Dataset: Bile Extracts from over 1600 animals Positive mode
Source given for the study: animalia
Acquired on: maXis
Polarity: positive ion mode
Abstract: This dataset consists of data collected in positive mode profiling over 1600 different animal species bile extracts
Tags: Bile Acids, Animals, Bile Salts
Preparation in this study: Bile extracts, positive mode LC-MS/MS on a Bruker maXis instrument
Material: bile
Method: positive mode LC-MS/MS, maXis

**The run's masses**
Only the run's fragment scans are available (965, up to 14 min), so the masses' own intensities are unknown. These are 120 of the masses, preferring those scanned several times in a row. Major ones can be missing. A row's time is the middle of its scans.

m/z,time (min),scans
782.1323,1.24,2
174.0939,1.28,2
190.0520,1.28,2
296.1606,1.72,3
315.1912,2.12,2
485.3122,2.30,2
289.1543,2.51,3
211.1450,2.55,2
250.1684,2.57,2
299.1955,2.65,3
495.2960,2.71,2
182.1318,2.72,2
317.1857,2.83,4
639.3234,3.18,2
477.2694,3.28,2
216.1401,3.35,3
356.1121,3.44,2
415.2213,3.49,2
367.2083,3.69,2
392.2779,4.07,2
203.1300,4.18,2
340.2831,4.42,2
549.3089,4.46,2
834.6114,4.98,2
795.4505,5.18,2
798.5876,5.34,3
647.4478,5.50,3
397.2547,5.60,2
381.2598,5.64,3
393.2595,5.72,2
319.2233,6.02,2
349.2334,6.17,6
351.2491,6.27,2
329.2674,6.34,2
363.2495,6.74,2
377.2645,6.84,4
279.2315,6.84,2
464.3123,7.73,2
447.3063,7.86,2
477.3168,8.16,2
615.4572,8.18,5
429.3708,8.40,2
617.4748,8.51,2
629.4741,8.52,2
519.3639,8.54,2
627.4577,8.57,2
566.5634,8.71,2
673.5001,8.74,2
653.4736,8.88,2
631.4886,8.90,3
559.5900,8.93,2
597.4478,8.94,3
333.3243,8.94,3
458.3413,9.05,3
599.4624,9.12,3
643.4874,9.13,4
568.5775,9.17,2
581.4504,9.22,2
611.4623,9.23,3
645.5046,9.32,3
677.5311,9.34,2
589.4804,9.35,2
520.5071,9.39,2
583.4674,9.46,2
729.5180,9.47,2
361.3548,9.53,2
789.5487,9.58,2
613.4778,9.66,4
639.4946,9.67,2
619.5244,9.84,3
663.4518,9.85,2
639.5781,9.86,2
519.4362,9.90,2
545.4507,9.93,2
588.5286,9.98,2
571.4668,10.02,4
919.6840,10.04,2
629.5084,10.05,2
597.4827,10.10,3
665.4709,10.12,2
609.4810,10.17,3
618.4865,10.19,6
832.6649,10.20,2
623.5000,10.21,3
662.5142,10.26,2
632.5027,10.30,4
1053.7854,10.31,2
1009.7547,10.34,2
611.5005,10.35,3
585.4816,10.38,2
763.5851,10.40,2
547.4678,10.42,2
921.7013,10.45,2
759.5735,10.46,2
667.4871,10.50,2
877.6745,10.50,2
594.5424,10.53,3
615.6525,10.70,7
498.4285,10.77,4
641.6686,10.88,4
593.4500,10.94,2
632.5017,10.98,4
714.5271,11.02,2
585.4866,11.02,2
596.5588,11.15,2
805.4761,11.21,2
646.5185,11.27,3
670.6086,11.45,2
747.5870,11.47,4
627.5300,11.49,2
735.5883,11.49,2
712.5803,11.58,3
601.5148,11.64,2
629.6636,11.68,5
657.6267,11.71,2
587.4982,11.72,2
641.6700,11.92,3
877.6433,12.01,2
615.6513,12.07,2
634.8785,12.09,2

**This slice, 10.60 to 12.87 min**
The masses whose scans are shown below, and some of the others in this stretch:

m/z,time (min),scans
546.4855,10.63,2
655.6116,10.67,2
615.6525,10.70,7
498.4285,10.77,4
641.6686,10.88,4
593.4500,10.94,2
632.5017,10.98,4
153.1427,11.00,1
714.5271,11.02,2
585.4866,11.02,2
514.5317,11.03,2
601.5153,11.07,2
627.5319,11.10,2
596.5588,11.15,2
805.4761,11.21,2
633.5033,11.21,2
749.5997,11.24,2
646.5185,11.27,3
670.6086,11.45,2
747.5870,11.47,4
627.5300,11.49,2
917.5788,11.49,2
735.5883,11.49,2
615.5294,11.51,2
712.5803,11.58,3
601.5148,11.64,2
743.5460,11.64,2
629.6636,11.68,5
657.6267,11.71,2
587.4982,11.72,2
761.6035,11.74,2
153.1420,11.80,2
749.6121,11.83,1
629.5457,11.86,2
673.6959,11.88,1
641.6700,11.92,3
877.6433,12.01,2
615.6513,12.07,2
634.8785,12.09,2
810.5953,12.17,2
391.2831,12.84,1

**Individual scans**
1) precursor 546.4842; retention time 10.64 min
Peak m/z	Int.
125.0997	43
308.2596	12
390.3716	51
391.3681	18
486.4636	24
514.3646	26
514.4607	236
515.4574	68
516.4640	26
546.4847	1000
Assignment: Formula candidates: C35H64NO3+, score 0.29. Precursor loses CH4O to 514.4607, C2H4O2 to 486.4636.

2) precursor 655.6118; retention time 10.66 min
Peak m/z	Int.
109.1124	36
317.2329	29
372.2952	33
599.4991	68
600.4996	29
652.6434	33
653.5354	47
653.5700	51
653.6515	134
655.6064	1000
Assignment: Unknown.

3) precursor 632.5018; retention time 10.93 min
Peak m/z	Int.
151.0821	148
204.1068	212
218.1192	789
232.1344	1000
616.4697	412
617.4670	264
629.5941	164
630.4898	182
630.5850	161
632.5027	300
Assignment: Formula candidates: C35H71NO6P+, score 0.24.

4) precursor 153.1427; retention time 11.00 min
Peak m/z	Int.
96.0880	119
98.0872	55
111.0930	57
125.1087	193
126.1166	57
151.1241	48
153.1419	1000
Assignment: No confident match or formula.

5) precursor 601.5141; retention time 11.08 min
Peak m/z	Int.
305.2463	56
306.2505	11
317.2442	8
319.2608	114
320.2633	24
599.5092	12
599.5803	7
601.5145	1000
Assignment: Likely formula C37H70O4 ([M+Na]+, ion C37H70NaO4+). Another ion of the same compound would help confirm this. Estimated probability 0.73.

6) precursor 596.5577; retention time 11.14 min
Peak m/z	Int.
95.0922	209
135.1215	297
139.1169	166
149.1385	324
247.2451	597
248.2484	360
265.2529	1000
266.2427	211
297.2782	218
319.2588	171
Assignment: Appears at about the same time as scan 5, and the two masses fit one molecule, C37H70O4, as [M+Na]+ there and [M+NH4]+ here. That would make the ion C37H74NO4+.

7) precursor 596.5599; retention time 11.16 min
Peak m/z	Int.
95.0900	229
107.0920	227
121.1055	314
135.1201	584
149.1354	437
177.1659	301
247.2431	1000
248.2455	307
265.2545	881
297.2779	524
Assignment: Appears at about the same time as scan 5, and the two masses fit one molecule, C37H70O4, as [M+Na]+ there and [M+NH4]+ here. That would make the ion C37H74NO4+.

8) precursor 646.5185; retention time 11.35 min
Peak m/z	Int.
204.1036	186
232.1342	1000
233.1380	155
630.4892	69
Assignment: Formula candidates: C36H73NO6P+, score 0.26.

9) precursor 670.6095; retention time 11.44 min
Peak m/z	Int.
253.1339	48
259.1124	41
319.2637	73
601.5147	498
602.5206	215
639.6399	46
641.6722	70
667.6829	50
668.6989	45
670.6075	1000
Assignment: Ion formula probably C44H80NO3+. This scan alone may not settle the call.

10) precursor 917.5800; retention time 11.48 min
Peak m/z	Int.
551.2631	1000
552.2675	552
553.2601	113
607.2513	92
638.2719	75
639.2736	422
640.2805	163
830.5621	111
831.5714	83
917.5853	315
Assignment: Ion formula probably C56H77N4O7+. Estimated probability 0.68.
Assigned peaks: 917.5853 C56H77N4O7+ (precursor); 831.5714 C53H75N4O4+ (C3H2O3 lost); 607.2513 C35H35N4O6+; 552.2675 C30H38N3O7+; 551.2631 C33H35N4O4+
Ranked candidates for C56H76N4O7 [M+H]+: C=Cc1c(C)c2cc3nc(c4c5nc(cc6[nH]c(cc1[nH]2)c(C)c6CC)C(C)=C5C(=O)OC4(OC)C(=O)OC)C(CCC(=O)OCC=C(C)CCCC(C)CCCC(C)CCCC(C)C)C3C (16%); C=Cc1c2[nH]c(c1C)C=C1N=C(C(=C(O)C(=O)OC)C3=NC(=CC4=NC(=C2)C(C)=C4CC)C(C)=C3C(=O)OC)C(CCC(=O)OCC=C(C)CCCC(C)CCCC(C)CCCC(C)C)C1C (6%); not listed (78%)

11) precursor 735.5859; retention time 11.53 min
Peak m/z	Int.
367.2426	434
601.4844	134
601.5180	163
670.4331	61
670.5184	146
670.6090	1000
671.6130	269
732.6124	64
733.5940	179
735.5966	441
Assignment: Ion formula probably C46H80NaO5+. This scan alone may not settle the call.

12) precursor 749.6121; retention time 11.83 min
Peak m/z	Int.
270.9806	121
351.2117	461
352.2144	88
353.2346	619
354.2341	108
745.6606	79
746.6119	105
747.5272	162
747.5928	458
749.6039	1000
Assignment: Formula candidates: C41H86N2O7P+, score 0.09.

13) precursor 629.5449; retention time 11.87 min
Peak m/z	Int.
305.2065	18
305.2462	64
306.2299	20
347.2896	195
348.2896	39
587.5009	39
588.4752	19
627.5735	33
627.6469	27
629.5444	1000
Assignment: Formula candidates: C36H73N2O6+, score 0.09. Precursor loses C3H6 to 587.5009.

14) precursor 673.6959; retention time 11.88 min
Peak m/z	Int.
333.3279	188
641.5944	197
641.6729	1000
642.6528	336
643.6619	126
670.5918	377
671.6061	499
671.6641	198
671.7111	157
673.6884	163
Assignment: Precursor loses CH5N to 642.6528, CH4O to 641.6729.

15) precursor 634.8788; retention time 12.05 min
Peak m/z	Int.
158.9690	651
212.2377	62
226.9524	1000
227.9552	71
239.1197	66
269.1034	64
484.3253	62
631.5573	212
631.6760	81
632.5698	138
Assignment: Likely salt cluster ion. Estimated probability 0.80.

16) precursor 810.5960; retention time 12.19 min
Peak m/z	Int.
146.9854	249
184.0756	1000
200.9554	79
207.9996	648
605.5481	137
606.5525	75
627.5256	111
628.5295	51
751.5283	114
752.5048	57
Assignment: Ion formula C44H86NNaO8P+; adduct and structure open. Estimated probability 0.95.
Assigned peaks: 751.5283 C41H77NaO8P+ (C3H9N lost); 200.9554 C4H3NaO6P+; 184.0756 C12H10NO+; 146.9854 C4H4O4P+

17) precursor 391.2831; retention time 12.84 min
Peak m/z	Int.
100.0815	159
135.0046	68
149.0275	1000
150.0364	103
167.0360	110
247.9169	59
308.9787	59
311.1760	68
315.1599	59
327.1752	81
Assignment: Ion formula probably C24H39O4+. Some main peaks are unassigned, so the spectrum may be mixed.

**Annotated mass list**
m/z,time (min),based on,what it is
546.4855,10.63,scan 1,unlabelled
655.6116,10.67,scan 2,unlabelled
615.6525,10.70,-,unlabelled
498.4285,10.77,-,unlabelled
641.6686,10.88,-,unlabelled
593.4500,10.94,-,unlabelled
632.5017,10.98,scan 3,unlabelled
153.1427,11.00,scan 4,unlabelled
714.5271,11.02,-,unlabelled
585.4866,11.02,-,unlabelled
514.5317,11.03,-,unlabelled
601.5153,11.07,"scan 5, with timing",probably [M+Na]+ of the molecule that gives 596.5588 (C37H70O4)
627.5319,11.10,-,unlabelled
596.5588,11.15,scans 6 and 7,probably C37H70O4 [M+NH4]+ (the spectrum may be mixed)
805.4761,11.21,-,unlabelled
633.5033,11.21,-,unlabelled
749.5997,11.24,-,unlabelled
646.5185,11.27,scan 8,unlabelled
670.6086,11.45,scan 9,tentatively C44H80NO3+
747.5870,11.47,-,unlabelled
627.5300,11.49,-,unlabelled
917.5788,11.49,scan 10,tentatively C56H77N4O7+
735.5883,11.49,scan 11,tentatively C46H80NaO5+
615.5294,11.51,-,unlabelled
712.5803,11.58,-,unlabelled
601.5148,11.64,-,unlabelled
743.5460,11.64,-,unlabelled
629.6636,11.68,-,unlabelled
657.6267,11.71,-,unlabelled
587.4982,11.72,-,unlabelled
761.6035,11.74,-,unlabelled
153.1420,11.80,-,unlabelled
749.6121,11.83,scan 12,unlabelled
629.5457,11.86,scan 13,unlabelled
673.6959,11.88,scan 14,unlabelled
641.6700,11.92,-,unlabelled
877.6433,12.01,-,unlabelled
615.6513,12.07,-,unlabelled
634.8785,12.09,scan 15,probably a salt cluster ion
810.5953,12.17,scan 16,C44H86NNaO8P+
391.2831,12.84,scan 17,tentatively C24H39O4+ (the spectrum may be mixed)

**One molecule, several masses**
- At 11.15 min, 2 masses probably come from one molecule, C37H70O4: 596.5588 [M+NH4]+ and 601.5153 [M+Na]+.